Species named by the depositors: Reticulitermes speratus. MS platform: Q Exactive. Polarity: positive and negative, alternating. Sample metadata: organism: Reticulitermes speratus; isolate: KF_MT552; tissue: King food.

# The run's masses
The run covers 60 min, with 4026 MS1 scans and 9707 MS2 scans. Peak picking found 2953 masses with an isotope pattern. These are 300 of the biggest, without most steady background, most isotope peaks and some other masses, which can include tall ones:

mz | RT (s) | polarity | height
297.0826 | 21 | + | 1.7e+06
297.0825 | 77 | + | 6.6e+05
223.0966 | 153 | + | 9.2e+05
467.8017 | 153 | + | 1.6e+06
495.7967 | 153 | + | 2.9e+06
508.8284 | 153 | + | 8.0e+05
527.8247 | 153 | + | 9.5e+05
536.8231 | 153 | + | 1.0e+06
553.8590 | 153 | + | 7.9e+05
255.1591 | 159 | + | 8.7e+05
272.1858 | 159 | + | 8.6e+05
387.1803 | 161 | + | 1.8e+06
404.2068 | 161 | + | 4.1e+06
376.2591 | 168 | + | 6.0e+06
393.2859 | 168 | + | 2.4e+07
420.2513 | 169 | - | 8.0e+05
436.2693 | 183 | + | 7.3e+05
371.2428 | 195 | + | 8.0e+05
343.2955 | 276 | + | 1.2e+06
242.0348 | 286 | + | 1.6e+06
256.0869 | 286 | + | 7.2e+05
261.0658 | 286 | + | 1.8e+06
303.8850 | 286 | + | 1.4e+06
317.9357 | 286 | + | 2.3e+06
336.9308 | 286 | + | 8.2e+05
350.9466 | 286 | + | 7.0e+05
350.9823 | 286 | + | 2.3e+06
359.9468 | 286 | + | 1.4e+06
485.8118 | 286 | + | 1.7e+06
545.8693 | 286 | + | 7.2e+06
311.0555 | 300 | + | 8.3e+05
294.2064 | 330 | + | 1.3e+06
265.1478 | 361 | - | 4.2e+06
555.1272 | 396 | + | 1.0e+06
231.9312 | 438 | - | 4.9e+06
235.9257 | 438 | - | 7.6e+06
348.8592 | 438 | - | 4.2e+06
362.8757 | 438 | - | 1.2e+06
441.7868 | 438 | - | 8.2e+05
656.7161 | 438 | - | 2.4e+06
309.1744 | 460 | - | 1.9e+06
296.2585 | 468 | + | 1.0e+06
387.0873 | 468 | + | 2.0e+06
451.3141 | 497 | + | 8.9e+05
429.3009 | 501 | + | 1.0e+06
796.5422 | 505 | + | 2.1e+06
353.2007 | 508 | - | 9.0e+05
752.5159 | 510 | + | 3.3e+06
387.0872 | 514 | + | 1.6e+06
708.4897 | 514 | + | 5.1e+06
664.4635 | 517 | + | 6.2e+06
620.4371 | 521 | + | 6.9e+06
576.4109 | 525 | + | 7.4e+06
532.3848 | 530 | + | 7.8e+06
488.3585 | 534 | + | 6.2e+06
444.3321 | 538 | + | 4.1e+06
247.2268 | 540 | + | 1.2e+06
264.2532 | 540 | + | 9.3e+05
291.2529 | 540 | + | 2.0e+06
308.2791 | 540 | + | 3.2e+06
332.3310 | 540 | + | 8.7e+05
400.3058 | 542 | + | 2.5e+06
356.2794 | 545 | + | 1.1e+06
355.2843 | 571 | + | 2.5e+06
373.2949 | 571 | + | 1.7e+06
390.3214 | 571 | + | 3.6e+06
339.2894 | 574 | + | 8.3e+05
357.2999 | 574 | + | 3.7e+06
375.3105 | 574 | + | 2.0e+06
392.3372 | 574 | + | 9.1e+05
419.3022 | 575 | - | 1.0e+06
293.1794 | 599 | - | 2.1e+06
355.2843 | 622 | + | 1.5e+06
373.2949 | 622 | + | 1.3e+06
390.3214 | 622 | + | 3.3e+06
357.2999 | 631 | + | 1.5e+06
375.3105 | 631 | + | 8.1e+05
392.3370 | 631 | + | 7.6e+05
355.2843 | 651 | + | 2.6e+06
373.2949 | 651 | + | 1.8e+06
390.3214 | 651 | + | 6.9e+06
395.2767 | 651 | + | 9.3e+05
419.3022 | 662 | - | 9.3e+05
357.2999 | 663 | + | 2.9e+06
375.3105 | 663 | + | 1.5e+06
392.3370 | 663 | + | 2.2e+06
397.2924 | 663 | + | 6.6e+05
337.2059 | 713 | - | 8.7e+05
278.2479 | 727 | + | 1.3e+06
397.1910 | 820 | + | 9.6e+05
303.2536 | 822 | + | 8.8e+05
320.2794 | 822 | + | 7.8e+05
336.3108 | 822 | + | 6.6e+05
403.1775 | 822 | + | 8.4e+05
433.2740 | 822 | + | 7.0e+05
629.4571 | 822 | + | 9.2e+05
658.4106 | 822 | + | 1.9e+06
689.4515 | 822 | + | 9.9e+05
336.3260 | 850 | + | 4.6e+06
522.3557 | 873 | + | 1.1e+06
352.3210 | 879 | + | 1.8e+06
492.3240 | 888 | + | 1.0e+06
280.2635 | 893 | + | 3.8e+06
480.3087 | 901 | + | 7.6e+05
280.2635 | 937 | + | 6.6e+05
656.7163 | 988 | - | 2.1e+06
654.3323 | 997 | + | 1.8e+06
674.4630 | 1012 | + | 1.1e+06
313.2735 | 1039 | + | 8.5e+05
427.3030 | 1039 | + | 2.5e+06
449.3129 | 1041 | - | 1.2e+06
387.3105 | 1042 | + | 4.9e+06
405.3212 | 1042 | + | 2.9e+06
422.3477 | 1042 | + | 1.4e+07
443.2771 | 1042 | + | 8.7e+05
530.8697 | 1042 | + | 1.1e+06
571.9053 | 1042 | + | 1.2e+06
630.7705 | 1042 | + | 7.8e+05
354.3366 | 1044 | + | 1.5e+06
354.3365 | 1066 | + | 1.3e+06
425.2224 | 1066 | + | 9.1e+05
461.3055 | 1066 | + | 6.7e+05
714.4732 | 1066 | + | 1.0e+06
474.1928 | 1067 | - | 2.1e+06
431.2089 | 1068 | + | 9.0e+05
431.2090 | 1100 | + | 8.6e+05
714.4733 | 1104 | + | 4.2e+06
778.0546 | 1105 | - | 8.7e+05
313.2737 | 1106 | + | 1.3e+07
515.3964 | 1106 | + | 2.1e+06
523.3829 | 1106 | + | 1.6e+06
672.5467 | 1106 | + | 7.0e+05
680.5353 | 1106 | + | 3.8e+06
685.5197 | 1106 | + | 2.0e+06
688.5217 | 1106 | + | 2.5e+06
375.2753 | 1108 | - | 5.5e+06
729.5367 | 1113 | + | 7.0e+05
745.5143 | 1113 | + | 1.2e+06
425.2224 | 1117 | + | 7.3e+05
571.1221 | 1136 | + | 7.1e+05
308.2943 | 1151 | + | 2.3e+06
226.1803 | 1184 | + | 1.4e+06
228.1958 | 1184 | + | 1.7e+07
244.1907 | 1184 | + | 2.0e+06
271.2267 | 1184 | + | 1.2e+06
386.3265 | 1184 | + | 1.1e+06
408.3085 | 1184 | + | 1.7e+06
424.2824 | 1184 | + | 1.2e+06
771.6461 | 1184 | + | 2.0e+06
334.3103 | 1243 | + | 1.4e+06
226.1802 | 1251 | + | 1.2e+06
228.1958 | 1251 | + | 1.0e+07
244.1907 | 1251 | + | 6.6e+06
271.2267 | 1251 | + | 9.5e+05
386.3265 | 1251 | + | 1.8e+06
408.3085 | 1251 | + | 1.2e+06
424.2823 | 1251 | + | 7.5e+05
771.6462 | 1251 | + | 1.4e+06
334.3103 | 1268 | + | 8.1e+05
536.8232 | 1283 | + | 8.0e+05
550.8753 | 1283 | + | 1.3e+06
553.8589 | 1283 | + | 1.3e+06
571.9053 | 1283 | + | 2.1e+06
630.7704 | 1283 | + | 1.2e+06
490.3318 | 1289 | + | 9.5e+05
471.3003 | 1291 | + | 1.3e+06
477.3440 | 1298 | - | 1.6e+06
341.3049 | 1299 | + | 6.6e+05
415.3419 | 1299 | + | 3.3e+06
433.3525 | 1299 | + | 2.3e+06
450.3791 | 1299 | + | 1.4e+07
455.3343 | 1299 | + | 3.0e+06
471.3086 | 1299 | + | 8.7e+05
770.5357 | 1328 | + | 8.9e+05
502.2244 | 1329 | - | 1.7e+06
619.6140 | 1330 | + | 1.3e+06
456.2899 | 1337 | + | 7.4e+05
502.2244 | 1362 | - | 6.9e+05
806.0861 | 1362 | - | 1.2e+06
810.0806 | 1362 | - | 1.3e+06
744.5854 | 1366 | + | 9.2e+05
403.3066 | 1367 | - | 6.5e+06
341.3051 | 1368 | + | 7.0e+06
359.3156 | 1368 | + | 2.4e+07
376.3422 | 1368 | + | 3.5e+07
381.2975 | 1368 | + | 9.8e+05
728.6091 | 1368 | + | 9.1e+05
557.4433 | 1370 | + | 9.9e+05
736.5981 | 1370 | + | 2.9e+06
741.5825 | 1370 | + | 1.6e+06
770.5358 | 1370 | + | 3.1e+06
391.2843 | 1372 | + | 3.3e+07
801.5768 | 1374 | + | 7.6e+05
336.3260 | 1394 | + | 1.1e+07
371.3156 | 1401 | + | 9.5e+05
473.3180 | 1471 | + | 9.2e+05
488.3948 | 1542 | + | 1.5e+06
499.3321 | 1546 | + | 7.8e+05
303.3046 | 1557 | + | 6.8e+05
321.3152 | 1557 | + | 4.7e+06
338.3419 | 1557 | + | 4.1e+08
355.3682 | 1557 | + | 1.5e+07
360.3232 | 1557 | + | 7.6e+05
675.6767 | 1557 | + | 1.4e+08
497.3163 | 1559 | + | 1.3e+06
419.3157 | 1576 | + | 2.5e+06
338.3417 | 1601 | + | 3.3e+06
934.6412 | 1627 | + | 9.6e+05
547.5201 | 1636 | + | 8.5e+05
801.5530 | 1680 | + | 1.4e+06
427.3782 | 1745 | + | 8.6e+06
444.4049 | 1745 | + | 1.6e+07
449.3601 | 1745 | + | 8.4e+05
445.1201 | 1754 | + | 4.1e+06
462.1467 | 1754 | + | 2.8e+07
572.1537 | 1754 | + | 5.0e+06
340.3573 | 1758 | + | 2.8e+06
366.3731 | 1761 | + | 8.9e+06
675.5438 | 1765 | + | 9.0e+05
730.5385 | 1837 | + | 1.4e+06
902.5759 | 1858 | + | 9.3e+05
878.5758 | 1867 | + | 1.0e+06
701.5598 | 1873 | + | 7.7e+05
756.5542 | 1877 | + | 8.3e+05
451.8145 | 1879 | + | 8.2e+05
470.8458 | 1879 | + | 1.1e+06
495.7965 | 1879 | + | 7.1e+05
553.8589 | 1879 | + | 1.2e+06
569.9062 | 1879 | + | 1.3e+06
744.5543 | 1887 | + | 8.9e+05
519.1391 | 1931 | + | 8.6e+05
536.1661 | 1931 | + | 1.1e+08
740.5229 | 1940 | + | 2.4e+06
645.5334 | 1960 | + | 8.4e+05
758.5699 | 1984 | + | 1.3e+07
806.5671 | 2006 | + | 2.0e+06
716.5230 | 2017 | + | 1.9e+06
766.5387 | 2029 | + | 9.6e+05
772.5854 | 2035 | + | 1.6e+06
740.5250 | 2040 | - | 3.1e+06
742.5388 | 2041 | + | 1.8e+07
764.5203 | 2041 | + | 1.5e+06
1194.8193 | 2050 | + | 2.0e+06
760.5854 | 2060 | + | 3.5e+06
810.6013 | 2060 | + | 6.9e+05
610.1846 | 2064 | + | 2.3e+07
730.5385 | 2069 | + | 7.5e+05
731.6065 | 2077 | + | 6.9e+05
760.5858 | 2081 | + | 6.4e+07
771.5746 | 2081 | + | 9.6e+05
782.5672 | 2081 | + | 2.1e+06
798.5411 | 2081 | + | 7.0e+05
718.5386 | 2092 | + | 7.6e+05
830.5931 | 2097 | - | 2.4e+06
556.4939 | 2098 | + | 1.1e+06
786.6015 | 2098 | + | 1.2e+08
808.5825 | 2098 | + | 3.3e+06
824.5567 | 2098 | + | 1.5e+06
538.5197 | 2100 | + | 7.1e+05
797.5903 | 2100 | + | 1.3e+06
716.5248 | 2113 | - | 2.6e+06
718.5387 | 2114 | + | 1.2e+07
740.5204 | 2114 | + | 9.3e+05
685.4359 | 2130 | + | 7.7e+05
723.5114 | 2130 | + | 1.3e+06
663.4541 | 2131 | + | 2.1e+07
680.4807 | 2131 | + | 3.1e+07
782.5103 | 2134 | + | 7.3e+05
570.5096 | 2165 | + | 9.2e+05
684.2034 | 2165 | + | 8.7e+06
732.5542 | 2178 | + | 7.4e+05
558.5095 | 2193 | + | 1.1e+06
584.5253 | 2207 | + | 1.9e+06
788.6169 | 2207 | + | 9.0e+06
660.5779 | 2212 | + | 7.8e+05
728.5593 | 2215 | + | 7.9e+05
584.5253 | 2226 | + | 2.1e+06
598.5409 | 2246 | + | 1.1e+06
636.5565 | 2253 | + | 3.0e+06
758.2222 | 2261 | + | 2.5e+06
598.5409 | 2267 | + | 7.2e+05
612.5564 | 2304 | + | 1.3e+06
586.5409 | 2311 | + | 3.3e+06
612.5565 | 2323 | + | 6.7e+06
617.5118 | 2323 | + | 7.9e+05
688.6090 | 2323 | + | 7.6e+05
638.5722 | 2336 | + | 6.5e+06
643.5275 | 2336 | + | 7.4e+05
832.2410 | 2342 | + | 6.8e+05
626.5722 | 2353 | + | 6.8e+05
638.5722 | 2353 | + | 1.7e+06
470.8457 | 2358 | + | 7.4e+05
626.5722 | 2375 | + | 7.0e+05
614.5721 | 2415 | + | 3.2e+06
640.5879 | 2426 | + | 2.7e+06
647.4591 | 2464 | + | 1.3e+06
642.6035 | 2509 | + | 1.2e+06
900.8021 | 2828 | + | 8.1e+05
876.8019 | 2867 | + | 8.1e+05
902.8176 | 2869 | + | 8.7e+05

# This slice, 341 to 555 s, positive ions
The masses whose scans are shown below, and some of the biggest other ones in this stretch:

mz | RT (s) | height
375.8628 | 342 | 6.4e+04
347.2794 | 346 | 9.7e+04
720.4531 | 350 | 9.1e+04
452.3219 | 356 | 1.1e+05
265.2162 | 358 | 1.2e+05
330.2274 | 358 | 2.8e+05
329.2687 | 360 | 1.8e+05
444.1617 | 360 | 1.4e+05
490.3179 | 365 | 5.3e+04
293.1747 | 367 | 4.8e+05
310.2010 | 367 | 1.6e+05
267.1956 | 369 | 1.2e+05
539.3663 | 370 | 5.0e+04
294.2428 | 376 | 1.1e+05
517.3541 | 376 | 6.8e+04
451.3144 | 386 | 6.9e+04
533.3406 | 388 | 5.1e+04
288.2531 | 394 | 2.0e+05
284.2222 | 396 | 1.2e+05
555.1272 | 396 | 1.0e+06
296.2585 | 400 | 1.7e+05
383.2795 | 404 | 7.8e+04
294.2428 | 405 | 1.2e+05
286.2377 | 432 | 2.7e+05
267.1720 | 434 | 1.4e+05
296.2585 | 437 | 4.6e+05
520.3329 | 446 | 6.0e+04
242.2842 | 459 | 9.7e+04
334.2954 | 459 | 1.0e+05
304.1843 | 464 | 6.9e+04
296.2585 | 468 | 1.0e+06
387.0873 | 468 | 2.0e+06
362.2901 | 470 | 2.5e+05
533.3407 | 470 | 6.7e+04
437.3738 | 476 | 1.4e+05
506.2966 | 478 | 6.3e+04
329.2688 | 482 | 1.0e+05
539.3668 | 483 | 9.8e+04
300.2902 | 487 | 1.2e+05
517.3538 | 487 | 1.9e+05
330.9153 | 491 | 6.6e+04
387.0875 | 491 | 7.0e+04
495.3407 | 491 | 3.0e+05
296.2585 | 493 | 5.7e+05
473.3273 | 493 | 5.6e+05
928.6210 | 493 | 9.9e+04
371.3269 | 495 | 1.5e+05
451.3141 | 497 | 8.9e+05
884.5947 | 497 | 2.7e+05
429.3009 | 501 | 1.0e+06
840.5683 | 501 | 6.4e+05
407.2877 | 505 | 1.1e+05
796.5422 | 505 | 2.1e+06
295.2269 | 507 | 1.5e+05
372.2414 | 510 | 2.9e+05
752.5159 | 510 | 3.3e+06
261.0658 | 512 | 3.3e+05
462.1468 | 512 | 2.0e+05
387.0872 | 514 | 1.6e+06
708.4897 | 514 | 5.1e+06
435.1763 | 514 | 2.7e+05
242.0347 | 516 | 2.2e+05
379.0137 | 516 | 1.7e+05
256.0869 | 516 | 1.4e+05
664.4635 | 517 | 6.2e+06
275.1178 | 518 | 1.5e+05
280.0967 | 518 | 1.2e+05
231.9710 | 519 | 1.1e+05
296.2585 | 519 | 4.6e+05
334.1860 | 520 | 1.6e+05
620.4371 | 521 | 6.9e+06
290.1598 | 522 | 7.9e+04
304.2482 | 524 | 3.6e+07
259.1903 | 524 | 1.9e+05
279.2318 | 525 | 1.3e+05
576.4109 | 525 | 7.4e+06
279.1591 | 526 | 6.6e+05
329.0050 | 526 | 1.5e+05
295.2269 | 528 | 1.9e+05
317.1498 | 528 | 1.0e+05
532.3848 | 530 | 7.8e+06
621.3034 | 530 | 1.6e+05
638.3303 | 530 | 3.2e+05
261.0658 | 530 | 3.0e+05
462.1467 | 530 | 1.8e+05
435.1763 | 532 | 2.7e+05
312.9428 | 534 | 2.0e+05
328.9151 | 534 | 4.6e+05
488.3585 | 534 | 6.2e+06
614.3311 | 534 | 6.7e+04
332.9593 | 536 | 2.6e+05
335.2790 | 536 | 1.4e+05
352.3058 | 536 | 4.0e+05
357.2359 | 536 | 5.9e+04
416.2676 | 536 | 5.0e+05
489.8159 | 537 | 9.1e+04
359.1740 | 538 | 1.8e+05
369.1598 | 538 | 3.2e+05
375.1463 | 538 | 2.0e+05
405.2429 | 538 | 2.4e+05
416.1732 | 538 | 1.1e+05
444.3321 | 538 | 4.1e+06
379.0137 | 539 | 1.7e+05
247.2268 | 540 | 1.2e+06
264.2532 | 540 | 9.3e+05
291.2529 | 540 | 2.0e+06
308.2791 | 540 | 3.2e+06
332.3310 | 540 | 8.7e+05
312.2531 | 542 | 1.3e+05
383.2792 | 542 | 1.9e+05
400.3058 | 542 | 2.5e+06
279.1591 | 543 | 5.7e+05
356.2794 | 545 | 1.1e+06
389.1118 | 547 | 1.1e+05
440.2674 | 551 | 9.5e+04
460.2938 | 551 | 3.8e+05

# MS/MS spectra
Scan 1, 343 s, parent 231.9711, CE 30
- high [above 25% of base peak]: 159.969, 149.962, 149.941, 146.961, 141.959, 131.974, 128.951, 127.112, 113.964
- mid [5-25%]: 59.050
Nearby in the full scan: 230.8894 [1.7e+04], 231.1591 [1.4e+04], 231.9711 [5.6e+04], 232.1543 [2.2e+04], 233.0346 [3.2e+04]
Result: Reads as inorganic or metal-containing ion.

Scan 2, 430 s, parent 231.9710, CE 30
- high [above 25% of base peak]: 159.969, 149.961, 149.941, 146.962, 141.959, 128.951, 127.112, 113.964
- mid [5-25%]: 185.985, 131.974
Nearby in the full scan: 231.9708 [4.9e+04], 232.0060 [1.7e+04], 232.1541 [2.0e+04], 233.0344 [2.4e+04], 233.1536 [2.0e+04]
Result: Reads as inorganic or metal-containing ion.

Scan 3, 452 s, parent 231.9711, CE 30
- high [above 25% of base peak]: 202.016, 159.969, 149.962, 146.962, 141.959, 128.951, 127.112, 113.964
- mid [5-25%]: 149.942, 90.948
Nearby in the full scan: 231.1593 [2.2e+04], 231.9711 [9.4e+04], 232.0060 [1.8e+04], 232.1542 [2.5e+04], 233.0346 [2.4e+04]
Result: Reads as inorganic or metal-containing ion.

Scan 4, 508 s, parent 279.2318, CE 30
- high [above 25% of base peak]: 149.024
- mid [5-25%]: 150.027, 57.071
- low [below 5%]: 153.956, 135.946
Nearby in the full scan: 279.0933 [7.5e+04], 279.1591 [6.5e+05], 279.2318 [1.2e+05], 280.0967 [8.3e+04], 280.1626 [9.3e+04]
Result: Ion formula probably C18H31O2+. This spectrum alone may not be enough to confirm it. Some main peaks are unassigned, so the spectrum may be mixed. The spectrum may be mixed.

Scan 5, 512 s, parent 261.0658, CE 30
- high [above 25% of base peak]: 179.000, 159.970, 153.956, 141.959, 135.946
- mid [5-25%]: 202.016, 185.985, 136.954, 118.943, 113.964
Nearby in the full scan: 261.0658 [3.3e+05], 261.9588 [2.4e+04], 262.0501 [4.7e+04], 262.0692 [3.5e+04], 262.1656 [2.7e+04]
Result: Probably not a sample metabolite as such: iron adduct ion, FeC9H19NO4+.

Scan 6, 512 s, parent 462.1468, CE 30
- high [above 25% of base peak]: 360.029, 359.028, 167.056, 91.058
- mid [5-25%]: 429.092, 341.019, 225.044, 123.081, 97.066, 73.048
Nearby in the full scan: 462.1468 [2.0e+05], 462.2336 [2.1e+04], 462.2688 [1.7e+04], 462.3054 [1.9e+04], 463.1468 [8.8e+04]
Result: Reads as siloxane background ion.

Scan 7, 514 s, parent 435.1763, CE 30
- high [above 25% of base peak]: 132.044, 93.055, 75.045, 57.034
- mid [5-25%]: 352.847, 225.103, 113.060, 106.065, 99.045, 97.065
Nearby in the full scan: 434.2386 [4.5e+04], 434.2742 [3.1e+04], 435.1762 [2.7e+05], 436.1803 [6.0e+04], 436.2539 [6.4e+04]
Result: Ion formula probably C21H27N2O8+.
Structure candidates for C21H26N2O8 [M+H]+, most likely first: 0.18 O=C(Nc1ccc(Cc2ccc(NC(=O)OCC(O)CO)cc2)cc1)OCC(O)CO (in silico); 0.82 not listed
Peak formulas, by exact mass: 57.034: C3H5O+; 75.045: C3H7O2+; 93.055: C3H9O3+; 97.065: C6H9O+; 99.045: C5H7O2+; 106.065: C7H8N+; 113.060: C6H9O2+; 132.044: C8H6NO+; 225.103: C14H13N2O+

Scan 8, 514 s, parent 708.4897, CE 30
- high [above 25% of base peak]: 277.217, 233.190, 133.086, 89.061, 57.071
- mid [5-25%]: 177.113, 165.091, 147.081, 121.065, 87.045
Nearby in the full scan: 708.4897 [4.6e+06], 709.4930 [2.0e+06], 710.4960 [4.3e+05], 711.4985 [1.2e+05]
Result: Likely Octoxynol-11, CC(C)(C)CC(C)(C)c1ccc(OCCOCCOCCOCCOCCOCCOCCOCCOCCOCCOCCO)cc1 (C36H66O12, [M+NH4]+). Likely class: Benzene and substituted derivatives.
Structure candidates for C36H66O12 [M+NH4]+, most likely first: 0.76 Octoxynol-11, CC(C)(C)CC(C)(C)c1ccc(OCCOCCOCCOCCOCCOCCOCCOCCOCCOCCOCCO)cc1; 0.03 CCCCCCCCc1ccc(OCCOCCOCCOCCOCCOCCOCCOCCOCCOCCOCCO)cc1; 0.21 not listed
Peak formulas, by exact mass: 57.071: C4H9+ (*C(C)(C)C); 87.045: C4H7O2+; 89.061: C4H9O2+ (*CCOCCO); 121.065: C8H9O+; 133.086: C6H13O3+ (*CCOCCOCCO); 147.081: C10H11O+; 165.091: C10H13O2+; 177.113: C8H17O4+ (*CCOCCOCCOCCO); 233.190: C16H25O+ (*CCOc1ccc(C(C)(C)CC(C)(C)C)cc1); 277.217: C18H29O2+ (*CCOCCOc1ccc(C(C)(C)CC(C)(C)C)cc1)

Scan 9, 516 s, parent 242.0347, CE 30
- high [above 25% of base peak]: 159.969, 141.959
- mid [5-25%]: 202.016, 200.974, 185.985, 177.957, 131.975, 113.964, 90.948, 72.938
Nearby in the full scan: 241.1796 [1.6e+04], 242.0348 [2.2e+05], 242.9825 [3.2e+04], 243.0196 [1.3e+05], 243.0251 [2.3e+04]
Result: Reads as inorganic or metal-containing ion.

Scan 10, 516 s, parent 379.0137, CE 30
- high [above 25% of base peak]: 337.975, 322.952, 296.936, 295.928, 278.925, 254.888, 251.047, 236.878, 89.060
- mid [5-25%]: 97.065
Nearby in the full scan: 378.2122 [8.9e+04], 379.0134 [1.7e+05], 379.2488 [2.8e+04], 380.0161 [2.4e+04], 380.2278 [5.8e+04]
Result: Reads as inorganic or metal-containing ion.

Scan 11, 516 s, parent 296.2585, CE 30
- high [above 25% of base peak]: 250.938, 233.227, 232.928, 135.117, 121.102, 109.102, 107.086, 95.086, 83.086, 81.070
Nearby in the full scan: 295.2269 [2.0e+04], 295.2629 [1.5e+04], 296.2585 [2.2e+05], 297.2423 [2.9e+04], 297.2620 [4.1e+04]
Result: The ion is C18H34NO2+.
Peak formulas, by exact mass: 81.070: C6H9+; 83.086: C6H11+; 95.086: C7H11+; 107.086: C8H11+; 109.102: C8H13+; 121.102: C9H13+; 135.117: C10H15+; 233.227: C17H29+ loss of CH5NO2

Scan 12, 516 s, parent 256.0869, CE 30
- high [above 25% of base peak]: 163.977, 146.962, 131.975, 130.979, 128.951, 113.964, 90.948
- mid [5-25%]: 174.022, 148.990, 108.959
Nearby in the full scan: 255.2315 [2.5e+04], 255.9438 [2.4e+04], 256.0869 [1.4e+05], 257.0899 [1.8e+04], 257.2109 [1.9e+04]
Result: Probably not a sample metabolite as such: iron adduct ion, FeC10H20N2O2+.

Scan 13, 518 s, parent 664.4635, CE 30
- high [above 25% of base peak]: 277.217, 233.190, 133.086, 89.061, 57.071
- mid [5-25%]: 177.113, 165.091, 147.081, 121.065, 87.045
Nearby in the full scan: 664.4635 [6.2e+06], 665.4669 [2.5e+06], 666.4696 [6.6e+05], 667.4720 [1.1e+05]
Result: Likely formula C34H62O11 ([M+NH4]+, ion C34H66NO11+).
Structure candidates for C34H62O11 [M+NH4]+, most likely first: 0.48 Oxtoxynol-10, CC(C)(C)CC(C)(C)c1ccc(OCCOCCOCCOCCOCCOCCOCCOCCOCCOCCO)cc1; 0.10 CCCCCCCCc1ccc(OCCOCCOCCOCCOCCOCCOCCOCCOCCOCCO)cc1; 0.42 not listed
Peak formulas, by exact mass: 57.071: C4H9+; 87.045: C4H7O2+; 89.061: C4H9O2+; 121.065: C8H9O+; 133.086: C6H13O3+; 147.081: C10H11O+; 165.091: C10H13O2+; 177.113: C8H17O4+; 233.190: C16H25O+; 277.217: C18H29O2+

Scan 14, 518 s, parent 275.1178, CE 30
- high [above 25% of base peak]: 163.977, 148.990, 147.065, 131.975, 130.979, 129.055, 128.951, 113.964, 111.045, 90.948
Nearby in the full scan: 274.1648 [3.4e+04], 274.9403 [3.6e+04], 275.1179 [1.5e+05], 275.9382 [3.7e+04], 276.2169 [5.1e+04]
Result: Probably not a sample metabolite as such: iron adduct ion, FeC11H25NO3+.

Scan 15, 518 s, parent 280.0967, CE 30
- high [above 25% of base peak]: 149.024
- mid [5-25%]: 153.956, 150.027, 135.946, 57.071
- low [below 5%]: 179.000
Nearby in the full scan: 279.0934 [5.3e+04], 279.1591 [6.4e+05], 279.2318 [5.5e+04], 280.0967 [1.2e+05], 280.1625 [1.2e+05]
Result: Ranked ion formulas (unconfirmed): C17H14NO3+, score 0.49. The spectrum may be mixed.

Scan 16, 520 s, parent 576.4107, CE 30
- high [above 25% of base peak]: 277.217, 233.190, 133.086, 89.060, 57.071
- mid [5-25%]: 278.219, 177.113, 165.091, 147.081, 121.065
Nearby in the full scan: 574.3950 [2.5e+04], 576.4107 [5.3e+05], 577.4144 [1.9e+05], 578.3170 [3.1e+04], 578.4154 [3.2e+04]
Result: Likely Anapoe-X-114, CC(C)(C)CC(C)(C)c1ccc(OCCOCCOCCOCCOCCOCCOCCOCCO)cc1 (C30H54O9, [M+NH4]+). Likely class: Benzene and substituted derivatives.
Structure candidates for C30H54O9 [M+NH4]+, most likely first: 0.72 Anapoe-X-114, CC(C)(C)CC(C)(C)c1ccc(OCCOCCOCCOCCOCCOCCOCCOCCO)cc1; 0.28 not listed
Peak formulas, by exact mass: 57.071: C4H9+ (*C(C)(C)C); 89.060: C4H9O2+ (*CCOCCO); 121.065: C8H9O+; 133.086: C6H13O3+ (*CCOCCOCCO); 147.081: C10H11O+; 165.091: C10H13O2+; 177.113: C8H17O4+ (*CCOCCOCCOCCO); 233.190: C16H25O+ (*CCOc1ccc(C(C)(C)CC(C)(C)C)cc1); 277.217: C18H29O2+ (*CCOCCOc1ccc(C(C)(C)CC(C)(C)C)cc1)

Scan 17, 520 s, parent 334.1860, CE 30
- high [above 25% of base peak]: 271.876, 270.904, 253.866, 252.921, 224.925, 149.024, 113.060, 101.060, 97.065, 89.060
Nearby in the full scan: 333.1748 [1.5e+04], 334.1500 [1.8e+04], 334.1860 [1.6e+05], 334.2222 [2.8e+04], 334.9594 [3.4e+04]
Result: Ion formula probably C15H28NO7+. This spectrum alone may not be enough to confirm it. Some main peaks are unassigned, so the spectrum may be mixed.

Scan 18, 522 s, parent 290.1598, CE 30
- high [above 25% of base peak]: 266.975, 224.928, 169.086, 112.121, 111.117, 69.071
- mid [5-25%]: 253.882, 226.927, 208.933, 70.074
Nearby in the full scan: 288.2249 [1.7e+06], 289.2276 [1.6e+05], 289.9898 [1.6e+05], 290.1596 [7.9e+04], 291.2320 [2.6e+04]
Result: Ion formula probably C13H24NO6+. Some main peaks are unassigned, so the spectrum may be mixed. The spectrum may be mixed.

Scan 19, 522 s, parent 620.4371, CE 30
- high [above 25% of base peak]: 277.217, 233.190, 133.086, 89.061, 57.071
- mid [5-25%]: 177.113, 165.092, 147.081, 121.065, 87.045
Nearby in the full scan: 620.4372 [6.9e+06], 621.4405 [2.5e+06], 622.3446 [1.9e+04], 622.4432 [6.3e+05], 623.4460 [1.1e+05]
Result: Likely formula C32H58O10 ([M+NH4]+, ion C32H62NO10+).
Structure candidates for C32H58O10 [M+NH4]+, most likely first: 0.48 Igepal CA, CC(C)(C)CC(C)(C)c1ccc(OCCOCCOCCOCCOCCOCCOCCOCCOCCO)cc1; 0.10 CCCCCCCCc1ccc(OCCOCCOCCOCCOCCOCCOCCOCCOCCO)cc1; 0.42 not listed
Peak formulas, by exact mass: 57.071: C4H9+; 87.045: C4H7O2+; 89.061: C4H9O2+; 121.065: C8H9O+; 133.086: C6H13O3+; 147.081: C10H11O+; 165.092: C10H13O2+; 177.113: C8H17O4+; 233.190: C16H25O+; 277.217: C18H29O2+

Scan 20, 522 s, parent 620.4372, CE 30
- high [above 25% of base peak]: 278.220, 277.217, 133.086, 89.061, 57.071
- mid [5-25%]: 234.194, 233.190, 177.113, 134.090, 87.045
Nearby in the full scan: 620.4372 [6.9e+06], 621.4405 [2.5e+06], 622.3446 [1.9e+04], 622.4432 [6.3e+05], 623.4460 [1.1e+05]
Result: Tentatively CCCCCCCCc1ccc(OCCOCCOCCOCCOCCOCCOCCOCCOCCO)cc1 or a related isomer (C32H58O10, [M+NH4]+).
Peak formulas, by exact mass: 57.071: C4H9+; 87.045: C4H7O2+; 89.061: C4H9O2+; 133.086: C6H13O3+; 177.113: C8H17O4+; 277.217: C18H29O2+

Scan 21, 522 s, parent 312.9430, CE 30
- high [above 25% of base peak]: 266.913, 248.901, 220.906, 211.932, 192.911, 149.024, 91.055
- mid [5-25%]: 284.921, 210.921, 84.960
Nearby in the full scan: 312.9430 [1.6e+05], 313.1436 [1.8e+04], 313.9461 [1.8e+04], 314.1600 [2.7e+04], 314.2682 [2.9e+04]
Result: Reads as inorganic or metal-containing ion.

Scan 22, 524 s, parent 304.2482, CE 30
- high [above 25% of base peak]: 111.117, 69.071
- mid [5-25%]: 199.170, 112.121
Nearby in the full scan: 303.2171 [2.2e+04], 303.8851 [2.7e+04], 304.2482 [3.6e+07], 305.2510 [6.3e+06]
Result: Likely 2,2,4-Trimethyl-1,3-pentadienol diisobutyrate, CC(C)C(=O)OCC(C)(C)C(OC(=O)C(C)C)C(C)C (C16H30O4, [M+NH4]+). Likely class: Carboxylic acids and derivatives.
Structure candidates for C16H30O4 [M+NH4]+, most likely first: 0.87 2,2,4-Trimethyl-1,3-pentadienol diisobutyrate, CC(C)C(=O)OCC(C)(C)C(OC(=O)C(C)C)C(C)C; 0.04 (3-butanoyloxy-2,2,4-trimethylpentyl) butanoate, CCCC(=O)OCC(C)(C)C(OC(=O)CCC)C(C)C; 0.09 not listed
Peak formulas, by exact mass: 69.071: C5H9+; 111.117: C8H15+; 199.170: C12H23O2+

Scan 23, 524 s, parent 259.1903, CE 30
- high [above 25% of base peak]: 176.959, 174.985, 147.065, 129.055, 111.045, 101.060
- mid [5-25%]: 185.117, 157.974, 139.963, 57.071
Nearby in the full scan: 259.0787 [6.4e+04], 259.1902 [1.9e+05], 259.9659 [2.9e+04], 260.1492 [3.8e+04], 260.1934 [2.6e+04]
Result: The ion is C14H27O4+. Likely class: Fatty Acyls.
Peak formulas, by exact mass: 57.071: C4H9+; 101.060: C5H9O2+; 111.045: C6H7O2+; 129.055: C6H9O3+; 147.065: C6H11O4+; 185.117: C10H17O3+ loss of C4H10O

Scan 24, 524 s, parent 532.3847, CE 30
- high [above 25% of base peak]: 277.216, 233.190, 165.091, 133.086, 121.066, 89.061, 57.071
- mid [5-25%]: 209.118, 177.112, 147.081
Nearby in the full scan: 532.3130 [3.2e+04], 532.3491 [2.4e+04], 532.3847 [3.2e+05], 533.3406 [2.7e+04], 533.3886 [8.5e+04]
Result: Likely CC(C)(C)CC(C)(C)c1ccc(OCCOCCOCCOCCOCCOCCOCCO)cc1 (C28H50O8, [M+NH4]+). Likely class: Benzene and substituted derivatives.
Structure candidates for C28H50O8 [M+NH4]+, most likely first: 0.77 CC(C)(C)CC(C)(C)c1ccc(OCCOCCOCCOCCOCCOCCOCCO)cc1; 0.23 not listed
Peak formulas, by exact mass: 57.071: C4H9+ (*C(C)(C)C); 121.066: C8H9O+; 147.081: C10H11O+; 165.091: C10H13O2+; 209.118: C12H17O3+; 233.190: C16H25O+ (*CCOc1ccc(C(C)(C)CC(C)(C)C)cc1); 277.216: C18H29O2+ (*CCOCCOc1ccc(C(C)(C)CC(C)(C)C)cc1)

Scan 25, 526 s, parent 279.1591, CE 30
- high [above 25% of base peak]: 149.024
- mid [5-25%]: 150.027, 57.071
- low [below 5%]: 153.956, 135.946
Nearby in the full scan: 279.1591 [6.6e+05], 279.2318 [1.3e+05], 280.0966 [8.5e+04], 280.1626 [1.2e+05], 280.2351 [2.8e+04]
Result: The ion is C16H23O4+. Likely class: Benzene and substituted derivatives. Possibly formed in the source.
Peak formulas, by exact mass: 57.071: C4H9+; 149.024: C8H5O3+

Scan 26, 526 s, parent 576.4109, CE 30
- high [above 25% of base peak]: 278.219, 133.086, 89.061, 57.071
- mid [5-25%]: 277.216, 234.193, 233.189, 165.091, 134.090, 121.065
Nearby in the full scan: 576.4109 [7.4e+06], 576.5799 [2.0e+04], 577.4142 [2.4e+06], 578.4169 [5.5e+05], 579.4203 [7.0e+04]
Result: Likely Anapoe-X-114, CC(C)(C)CC(C)(C)c1ccc(OCCOCCOCCOCCOCCOCCOCCOCCO)cc1 (C30H54O9, [M+NH4]+). Likely class: Benzene and substituted derivatives.
Structure candidates for C30H54O9 [M+NH4]+, most likely first: 0.71 Anapoe-X-114, CC(C)(C)CC(C)(C)c1ccc(OCCOCCOCCOCCOCCOCCOCCOCCO)cc1; 0.29 not listed
Peak formulas, by exact mass: 57.071: C4H9+ (*C(C)(C)C); 89.061: C4H9O2+ (*CCOCCO); 121.065: C8H9O+; 133.086: C6H13O3+ (*CCOCCOCCO); 165.091: C10H13O2+; 277.216: C18H29O2+ (*CCOCCOc1ccc(C(C)(C)CC(C)(C)C)cc1)

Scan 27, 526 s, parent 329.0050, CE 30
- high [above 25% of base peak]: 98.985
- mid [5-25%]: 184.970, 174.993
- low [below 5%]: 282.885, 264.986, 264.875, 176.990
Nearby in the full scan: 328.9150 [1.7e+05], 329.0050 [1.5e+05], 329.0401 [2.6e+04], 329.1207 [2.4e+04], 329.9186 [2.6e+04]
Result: Reads as inorganic or metal-containing ion. This scan alone may not settle the call. The spectrum may be mixed.

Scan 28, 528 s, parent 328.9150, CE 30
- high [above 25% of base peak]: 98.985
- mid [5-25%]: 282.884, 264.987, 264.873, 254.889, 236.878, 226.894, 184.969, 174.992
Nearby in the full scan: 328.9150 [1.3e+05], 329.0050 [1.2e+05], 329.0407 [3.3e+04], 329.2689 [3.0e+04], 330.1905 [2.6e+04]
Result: Reads as inorganic or metal-containing ion. The spectrum may be mixed.

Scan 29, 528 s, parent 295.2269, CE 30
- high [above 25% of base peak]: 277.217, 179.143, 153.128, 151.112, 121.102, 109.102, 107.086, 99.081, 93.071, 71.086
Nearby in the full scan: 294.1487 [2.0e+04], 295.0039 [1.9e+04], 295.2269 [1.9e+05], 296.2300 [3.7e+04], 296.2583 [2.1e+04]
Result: The ion is C18H31O3+.
Peak formulas, by exact mass: 71.086: C5H11+; 93.071: C7H9+; 99.081: C6H11O+; 107.086: C8H11+; 109.102: C8H13+; 121.102: C9H13+; 151.112: C10H15O+; 153.128: C10H17O+; 179.143: C12H19O+; 277.217: C18H29O2+ loss of H2O

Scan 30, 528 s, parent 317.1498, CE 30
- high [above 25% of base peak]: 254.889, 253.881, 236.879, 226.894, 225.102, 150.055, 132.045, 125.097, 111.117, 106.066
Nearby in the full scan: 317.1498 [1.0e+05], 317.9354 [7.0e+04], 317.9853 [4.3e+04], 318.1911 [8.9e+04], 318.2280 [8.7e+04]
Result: Ranked ion formulas (unconfirmed): C17H21N2O4+, score 0.73. The first would be C17H20N2O4 as [M+H]+. Assuming C17H21N2O4+: assigned product ions: 225.102 C14H13N2O+, 150.055 C8H8NO2+, 132.045 C8H6NO+, 125.097 C8H13O+, 111.117 C8H15+, 106.066 C7H8N+.

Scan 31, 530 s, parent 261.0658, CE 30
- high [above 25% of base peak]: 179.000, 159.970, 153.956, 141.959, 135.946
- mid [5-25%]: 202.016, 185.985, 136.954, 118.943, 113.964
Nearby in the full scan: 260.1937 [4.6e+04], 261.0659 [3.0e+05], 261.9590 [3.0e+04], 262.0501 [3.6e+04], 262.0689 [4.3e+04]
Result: Probably not a sample metabolite as such: iron adduct ion, FeC9H19NO4+.

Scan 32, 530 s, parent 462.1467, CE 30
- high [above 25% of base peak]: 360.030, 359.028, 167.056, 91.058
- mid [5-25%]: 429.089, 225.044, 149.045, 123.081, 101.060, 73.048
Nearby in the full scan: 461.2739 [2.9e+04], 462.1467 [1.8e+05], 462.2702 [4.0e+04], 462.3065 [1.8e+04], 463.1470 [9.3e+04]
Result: Reads as siloxane background ion.

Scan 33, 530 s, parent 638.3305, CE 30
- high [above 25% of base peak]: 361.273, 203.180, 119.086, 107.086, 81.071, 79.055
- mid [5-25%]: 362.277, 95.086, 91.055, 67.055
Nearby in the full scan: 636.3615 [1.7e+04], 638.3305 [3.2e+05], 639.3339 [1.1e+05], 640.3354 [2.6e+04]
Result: The ion is C29H53NO12P+. Likely class: Glycerophospholipids.
Peak formulas, by exact mass: 67.055: C5H7+; 79.055: C6H7+; 81.071: C6H9+; 91.055: C7H7+; 95.086: C7H11+; 107.086: C8H11+; 119.086: C9H11+; 203.180: C15H23+

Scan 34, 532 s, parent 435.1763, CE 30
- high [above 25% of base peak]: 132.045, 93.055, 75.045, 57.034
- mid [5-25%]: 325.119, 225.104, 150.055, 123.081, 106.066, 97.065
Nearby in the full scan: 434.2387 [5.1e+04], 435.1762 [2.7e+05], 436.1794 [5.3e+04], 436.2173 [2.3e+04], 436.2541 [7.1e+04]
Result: The ion is C21H27N2O8+. This ion alone may not settle the call.
Peak formulas, by exact mass: 57.034: C3H5O+; 75.045: C3H7O2+; 93.055: C3H9O3+; 97.065: C6H9O+; 106.066: C7H8N+; 123.081: C8H11O+; 132.045: C8H6NO+; 150.055: C8H8NO2+; 225.104: C14H13N2O+; 325.119: C18H17N2O4+

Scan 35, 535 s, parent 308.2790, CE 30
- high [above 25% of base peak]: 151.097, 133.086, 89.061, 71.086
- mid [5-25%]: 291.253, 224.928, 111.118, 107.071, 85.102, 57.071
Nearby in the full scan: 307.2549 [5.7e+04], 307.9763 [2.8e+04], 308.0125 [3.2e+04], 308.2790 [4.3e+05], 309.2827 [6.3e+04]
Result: Likely formula C16H34O4 ([M+NH4]+, ion C16H38NO4+). Likely class: Organooxygen compounds.
Structure candidates for C16H34O4 [M+NH4]+, most likely first: 0.49 2-[2-(2-decoxyethoxy)ethoxy]ethanol, CCCCCCCCCCOCCOCCOCCO; 0.14 2-[2-[2-(8-methylnonoxy)ethoxy]ethoxy]ethanol, CC(C)CCCCCCCOCCOCCOCCO; 0.06 2-[2-[2-(3-methylnonoxy)ethoxy]ethoxy]ethanol, CCCCCCC(C)CCOCCOCCOCCO; 0.04 2-[2-[2-(7-methylnonoxy)ethoxy]ethoxy]ethanol, CCC(C)CCCCCCOCCOCCOCCO; 0.27 not listed
Peak formulas, by exact mass: 57.071: C4H9+; 71.086: C5H11+; 85.102: C6H13+; 107.071: C4H11O3+; 111.118: C8H15+; 151.097: C6H15O4+; 291.253: C16H35O4+ loss of NH3

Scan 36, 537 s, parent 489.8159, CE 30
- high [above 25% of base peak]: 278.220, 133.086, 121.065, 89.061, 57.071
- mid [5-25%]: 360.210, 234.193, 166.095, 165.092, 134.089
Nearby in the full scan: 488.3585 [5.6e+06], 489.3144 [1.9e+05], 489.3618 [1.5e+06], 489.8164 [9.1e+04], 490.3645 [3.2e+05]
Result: Not annotated. The spectrum may be mixed.

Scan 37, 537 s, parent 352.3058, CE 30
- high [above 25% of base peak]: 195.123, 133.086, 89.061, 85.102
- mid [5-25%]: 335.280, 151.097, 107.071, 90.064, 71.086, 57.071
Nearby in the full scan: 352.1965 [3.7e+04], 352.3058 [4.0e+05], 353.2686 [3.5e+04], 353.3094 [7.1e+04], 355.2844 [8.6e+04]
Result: Likely formula C18H38O5 ([M+NH4]+, ion C18H42NO5+). Likely class: Organooxygen compounds.
Structure candidates for C18H38O5 [M+NH4]+, most likely first: 0.37 2-[2-[2-(2-decoxyethoxy)ethoxy]ethoxy]ethanol, CCCCCCCCCCOCCOCCOCCOCCO; 0.05 2-[2-[2-[2-(8-methylnonoxy)ethoxy]ethoxy]ethoxy]ethanol, CC(C)CCCCCCCOCCOCCOCCOCCO; 0.58 not listed
Peak formulas, by exact mass: 57.071: C4H9+; 71.086: C5H11+; 85.102: C6H13+; 107.071: C4H11O3+; 151.097: C6H15O4+; 195.123: C8H19O5+; 335.280: C18H39O5+ loss of NH3

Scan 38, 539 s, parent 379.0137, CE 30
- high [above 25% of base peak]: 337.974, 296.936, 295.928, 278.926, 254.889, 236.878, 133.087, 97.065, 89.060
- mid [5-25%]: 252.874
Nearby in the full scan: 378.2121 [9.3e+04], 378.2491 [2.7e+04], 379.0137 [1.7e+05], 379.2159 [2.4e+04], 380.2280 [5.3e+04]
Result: Reads as inorganic or metal-containing ion.

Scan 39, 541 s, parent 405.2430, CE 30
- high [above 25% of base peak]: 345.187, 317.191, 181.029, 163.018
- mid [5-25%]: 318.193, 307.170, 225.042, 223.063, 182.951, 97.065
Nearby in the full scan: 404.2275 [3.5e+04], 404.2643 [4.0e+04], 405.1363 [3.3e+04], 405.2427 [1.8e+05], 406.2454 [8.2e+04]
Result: No confident match or formula.

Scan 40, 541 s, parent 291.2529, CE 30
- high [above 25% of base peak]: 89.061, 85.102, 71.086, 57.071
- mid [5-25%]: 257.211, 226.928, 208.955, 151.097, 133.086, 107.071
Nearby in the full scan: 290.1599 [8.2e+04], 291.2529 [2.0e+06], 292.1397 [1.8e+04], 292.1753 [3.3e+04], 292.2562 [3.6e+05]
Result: Appears at about the same time as scan 35, and the two masses fit one molecule, C16H34O4, as [M+NH4]+ there and [M+H]+ here. Tentatively 2-[2-(2-decoxyethoxy)ethoxy]ethanol, CCCCCCCCCCOCCOCCOCCO or a related isomer (C16H34O4, [M+H]+).
Peak formulas, by exact mass: 57.071: C4H9+; 71.086: C5H11+; 85.102: C6H13+; 107.071: C4H11O3+; 151.097: C6H15O4+; 257.211: C15H29O3+

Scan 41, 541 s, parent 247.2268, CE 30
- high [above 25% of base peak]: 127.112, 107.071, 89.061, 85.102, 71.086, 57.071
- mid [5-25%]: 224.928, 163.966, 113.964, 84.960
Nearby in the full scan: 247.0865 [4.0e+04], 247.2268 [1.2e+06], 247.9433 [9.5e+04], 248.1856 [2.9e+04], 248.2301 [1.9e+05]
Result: Tentatively 2-(2-decoxyethoxy)ethanol, CCCCCCCCCCOCCOCCO or a related isomer (C14H30O3, [M+H]+). Likely class: Organooxygen compounds.
Peak formulas, by exact mass: 57.071: C4H9+; 71.086: C5H11+; 85.102: C6H13+; 107.071: C4H11O3+; 127.112: C8H15O+

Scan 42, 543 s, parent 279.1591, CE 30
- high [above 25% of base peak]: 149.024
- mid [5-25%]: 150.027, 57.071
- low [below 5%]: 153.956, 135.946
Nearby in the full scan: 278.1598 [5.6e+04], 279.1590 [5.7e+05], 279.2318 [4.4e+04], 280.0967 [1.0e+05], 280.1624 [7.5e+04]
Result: Tentatively Dibutyl phthalate, CCCCOC(=O)c1ccccc1C(=O)OCCCC or a related isomer (C16H22O4, [M+H]+). Likely class: Benzene and substituted derivatives.
Peak formulas, by exact mass: 57.071: C4H9+; 149.024: C8H5O3+

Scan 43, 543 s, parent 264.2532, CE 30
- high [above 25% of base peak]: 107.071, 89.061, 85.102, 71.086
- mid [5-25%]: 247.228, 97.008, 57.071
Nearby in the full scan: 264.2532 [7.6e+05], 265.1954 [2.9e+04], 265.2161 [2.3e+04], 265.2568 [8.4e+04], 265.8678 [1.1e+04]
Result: Comes out with scan 41, and the two masses fit one molecule, C14H30O3, as [M+H]+ there and [M+NH4]+ here. So this ion is probably C14H34NO3+.
Structure candidates for C14H30O3 [M+NH4]+, most likely first: 0.28 2-(2-decoxyethoxy)ethanol, CCCCCCCCCCOCCOCCO; 0.08 2-[2-(8-methylnonoxy)ethoxy]ethanol, CC(C)CCCCCCCOCCOCCO; 0.06 2-[2-(7-methylnonoxy)ethoxy]ethanol, CCC(C)CCCCCCOCCOCCO; 0.04 2-[2-(3-methylnonoxy)ethoxy]ethanol, CCCCCCC(C)CCOCCOCCO; 0.54 not listed
Peak formulas, by exact mass: 57.071: C4H9+; 71.086: C5H11+; 85.102: C6H13+; 107.071: C4H11O3+; 247.228: C14H31O3+ loss of NH3

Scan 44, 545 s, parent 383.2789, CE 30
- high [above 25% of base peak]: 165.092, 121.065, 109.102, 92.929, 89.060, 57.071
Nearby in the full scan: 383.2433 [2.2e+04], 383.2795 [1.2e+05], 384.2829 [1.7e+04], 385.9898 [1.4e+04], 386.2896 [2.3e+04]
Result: Likely Triton X-45(n=4), CC(C)(C)CC(C)(C)c1ccc(OCCOCCOCCOCCO)cc1 (C22H38O5, [M+H]+). Likely class: Benzene and substituted derivatives.
Structure candidates for C22H38O5 [M+H]+, most likely first: 0.72 Triton X-45(n=4), CC(C)(C)CC(C)(C)c1ccc(OCCOCCOCCOCCO)cc1; 0.28 not listed
Peak formulas, by exact mass: 57.071: C4H9+ (*C(C)(C)C); 109.102: C8H13+; 121.065: C8H9O+; 165.092: C10H13O2+

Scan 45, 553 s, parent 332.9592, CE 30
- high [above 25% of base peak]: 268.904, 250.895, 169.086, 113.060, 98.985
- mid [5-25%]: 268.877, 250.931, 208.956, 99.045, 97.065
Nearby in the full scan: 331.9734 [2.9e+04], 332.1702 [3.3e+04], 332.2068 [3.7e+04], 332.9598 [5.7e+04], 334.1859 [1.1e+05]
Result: Reads as inorganic or metal-containing ion. The spectrum may be mixed.

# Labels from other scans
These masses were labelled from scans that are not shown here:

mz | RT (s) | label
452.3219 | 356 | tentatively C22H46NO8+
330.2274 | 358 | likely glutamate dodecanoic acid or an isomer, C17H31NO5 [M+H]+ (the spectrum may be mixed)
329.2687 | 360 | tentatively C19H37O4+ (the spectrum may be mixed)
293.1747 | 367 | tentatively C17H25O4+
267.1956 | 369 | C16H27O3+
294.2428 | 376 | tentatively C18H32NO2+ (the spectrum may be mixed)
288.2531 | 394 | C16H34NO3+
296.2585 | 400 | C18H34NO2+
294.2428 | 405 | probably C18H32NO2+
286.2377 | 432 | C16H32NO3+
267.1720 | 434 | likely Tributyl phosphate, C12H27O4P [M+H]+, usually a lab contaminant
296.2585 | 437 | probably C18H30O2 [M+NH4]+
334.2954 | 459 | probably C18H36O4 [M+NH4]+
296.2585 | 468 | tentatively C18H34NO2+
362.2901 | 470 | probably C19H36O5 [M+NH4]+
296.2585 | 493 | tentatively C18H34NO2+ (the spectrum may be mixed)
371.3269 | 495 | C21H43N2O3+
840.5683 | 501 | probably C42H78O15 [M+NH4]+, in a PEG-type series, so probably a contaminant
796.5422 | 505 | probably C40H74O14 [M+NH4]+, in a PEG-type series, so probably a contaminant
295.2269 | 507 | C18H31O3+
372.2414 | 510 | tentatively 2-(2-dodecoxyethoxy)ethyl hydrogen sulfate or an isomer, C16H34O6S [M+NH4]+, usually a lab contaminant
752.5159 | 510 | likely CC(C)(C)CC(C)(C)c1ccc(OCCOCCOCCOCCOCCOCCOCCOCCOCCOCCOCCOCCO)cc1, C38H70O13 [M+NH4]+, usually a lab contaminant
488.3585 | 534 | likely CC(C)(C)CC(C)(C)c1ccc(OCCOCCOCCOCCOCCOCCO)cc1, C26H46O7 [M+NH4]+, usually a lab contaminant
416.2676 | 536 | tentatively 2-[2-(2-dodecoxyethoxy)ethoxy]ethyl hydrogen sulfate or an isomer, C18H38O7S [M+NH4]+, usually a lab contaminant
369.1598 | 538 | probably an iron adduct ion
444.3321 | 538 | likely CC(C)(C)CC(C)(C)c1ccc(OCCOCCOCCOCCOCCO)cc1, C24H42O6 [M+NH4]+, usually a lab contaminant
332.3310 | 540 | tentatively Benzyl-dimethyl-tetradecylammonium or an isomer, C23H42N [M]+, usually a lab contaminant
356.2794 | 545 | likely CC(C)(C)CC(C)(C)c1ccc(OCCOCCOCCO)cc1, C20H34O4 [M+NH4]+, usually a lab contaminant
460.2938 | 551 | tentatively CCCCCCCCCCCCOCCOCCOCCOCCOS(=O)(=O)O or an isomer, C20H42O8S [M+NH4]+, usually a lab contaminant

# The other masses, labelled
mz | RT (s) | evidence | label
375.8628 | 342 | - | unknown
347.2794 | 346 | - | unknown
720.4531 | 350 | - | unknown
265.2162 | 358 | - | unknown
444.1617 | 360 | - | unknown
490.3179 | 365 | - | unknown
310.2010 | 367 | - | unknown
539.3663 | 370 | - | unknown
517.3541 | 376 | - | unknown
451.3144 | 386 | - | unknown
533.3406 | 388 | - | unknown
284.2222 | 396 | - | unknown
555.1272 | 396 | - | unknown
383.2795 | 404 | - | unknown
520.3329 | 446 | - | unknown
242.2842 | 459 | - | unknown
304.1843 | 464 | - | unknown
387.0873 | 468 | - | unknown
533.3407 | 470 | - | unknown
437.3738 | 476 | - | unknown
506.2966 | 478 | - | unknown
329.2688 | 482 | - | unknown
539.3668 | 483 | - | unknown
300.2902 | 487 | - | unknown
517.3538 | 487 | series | likely an ethoxylated polymer, in a series with steps of C2H4O
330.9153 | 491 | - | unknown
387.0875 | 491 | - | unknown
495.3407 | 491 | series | likely an ethoxylated polymer, in a series with steps of C2H4O
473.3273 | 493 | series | likely an ethoxylated polymer, in a series with steps of C2H4O
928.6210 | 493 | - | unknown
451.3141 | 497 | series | likely an ethoxylated polymer, in a series with steps of C2H4O
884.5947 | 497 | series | likely an ethoxylated polymer, in a series with steps of C2H4O
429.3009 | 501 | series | likely an ethoxylated polymer, in a series with steps of C2H4O
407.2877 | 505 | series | likely an ethoxylated polymer, in a series with steps of C2H4O
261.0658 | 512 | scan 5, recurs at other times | probably an iron adduct ion (perhaps background, or a peak's tail)
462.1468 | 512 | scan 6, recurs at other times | probably a siloxane background ion (perhaps background, or a peak's tail)
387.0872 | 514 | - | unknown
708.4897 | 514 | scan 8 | likely Octoxynol-11, C36H66O12 [M+NH4]+, usually a lab contaminant
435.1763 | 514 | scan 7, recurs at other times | tentatively C21H27N2O8+ (perhaps background, or a peak's tail)
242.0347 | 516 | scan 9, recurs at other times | probably an inorganic or metal-containing ion (perhaps background, or a peak's tail)
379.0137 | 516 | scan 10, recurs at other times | probably an inorganic or metal-containing ion (perhaps background, or a peak's tail)
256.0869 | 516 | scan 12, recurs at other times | probably an iron adduct ion (perhaps background, or a peak's tail)
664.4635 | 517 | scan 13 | probably C34H62O11 [M+NH4]+, in a PEG-type series, so probably a contaminant
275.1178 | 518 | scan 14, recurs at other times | probably an iron adduct ion (perhaps background, or a peak's tail)
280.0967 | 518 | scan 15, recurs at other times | unknown (perhaps background, or a peak's tail)
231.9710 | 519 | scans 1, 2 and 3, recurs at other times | probably an inorganic or metal-containing ion (perhaps background, or a peak's tail)
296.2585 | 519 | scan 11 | C18H34NO2+
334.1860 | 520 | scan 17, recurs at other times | tentatively C15H28NO7+ (the spectrum may be mixed) (perhaps background, or a peak's tail)
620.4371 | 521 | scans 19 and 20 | tentatively CCCCCCCCc1ccc(OCCOCCOCCOCCOCCOCCOCCOCCOCCO)cc1 or an isomer, C32H58O10 [M+NH4]+, usually a lab contaminant
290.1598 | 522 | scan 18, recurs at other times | tentatively C13H24NO6+ (the spectrum may be mixed) (perhaps background, or a peak's tail)
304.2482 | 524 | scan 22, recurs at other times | likely 2,2,4-Trimethyl-1,3-pentadienol diisobutyrate, C16H30O4 [M+NH4]+, usually a lab contaminant (perhaps background, or a peak's tail)
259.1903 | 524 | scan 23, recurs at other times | C14H27O4+ (perhaps background, or a peak's tail)
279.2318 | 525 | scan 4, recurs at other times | tentatively C18H31O2+ (the spectrum may be mixed) (perhaps background, or a peak's tail)
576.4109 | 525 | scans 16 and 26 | likely Anapoe-X-114, C30H54O9 [M+NH4]+, usually a lab contaminant
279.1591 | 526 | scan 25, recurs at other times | C16H23O4+ (perhaps background, or a peak's tail)
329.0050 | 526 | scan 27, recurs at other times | probably an inorganic or metal-containing ion (perhaps background, or a peak's tail)
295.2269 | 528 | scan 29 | C18H31O3+
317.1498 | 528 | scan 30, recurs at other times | unknown (perhaps background, or a peak's tail)
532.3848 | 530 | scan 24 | likely CC(C)(C)CC(C)(C)c1ccc(OCCOCCOCCOCCOCCOCCOCCO)cc1, C28H50O8 [M+NH4]+, usually a lab contaminant
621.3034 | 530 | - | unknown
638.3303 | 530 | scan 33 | C29H53NO12P+
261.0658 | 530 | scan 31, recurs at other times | probably an iron adduct ion (perhaps background, or a peak's tail)
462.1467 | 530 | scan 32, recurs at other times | probably a siloxane background ion (perhaps background, or a peak's tail)
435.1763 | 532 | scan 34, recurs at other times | probably C21H27N2O8+ (perhaps background, or a peak's tail)
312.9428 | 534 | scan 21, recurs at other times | probably an inorganic or metal-containing ion (perhaps background, or a peak's tail)
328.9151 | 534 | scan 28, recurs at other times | probably an inorganic or metal-containing ion (perhaps background, or a peak's tail)
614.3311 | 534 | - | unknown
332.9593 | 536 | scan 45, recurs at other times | probably an inorganic or metal-containing ion (perhaps background, or a peak's tail)
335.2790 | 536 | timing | probably [M+H]+ of the molecule that gives 352.3058 (C18H38O5)
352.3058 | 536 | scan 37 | probably C18H38O5 [M+NH4]+
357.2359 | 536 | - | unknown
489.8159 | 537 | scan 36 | unknown
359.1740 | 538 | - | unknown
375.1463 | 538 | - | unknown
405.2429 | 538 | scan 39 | unknown
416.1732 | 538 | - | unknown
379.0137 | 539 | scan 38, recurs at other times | probably an inorganic or metal-containing ion (perhaps background, or a peak's tail)
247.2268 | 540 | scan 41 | tentatively 2-(2-decoxyethoxy)ethanol or an isomer, C14H30O3 [M+H]+, usually a lab contaminant
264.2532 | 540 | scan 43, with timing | probably [M+NH4]+ of the molecule that gives 247.2268 (tentatively 2-(2-decoxyethoxy)ethanol or an isomer), usually a lab contaminant
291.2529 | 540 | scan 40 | tentatively 2-[2-(2-decoxyethoxy)ethoxy]ethanol or an isomer, C16H34O4 [M+H]+, usually a lab contaminant
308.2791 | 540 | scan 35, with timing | probably [M+NH4]+ of the molecule that gives 291.2529 (tentatively 2-[2-(2-decoxyethoxy)ethoxy]ethanol or an isomer), usually a lab contaminant
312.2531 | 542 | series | likely an ethoxylated polymer, in a series with steps of C2H4O
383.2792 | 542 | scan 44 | likely Triton X-45(n=4), C22H38O5 [M+H]+, usually a lab contaminant
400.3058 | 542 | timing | probably [M+NH4]+ of the molecule that gives 383.2792 (likely Triton X-45(n=4)), usually a lab contaminant
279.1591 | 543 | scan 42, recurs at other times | tentatively Dibutyl phthalate or an isomer, C16H22O4 [M+H]+, usually a lab contaminant (perhaps background, or a peak's tail)
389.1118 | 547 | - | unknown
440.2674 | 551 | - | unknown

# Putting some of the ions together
- At 536 s, 2 masses probably come from one molecule, C18H38O5: 352.3058 [M+NH4]+ and 335.2790 [M+H]+.
- At 540 s, 2 masses probably come from one molecule, tentatively 2-[2-(2-decoxyethoxy)ethoxy]ethanol or an isomer (C16H34O4), usually a lab contaminant: 291.2529 [M+H]+ and 308.2791 [M+NH4]+.
- At 540 s, 2 masses probably come from one molecule, tentatively 2-(2-decoxyethoxy)ethanol or an isomer (C14H30O3), usually a lab contaminant: 247.2268 [M+H]+ and 264.2532 [M+NH4]+.
- At 542 s, 2 masses probably come from one molecule, likely Triton X-45(n=4) (C22H38O5), usually a lab contaminant: 383.2792 [M+H]+ and 400.3058 [M+NH4]+.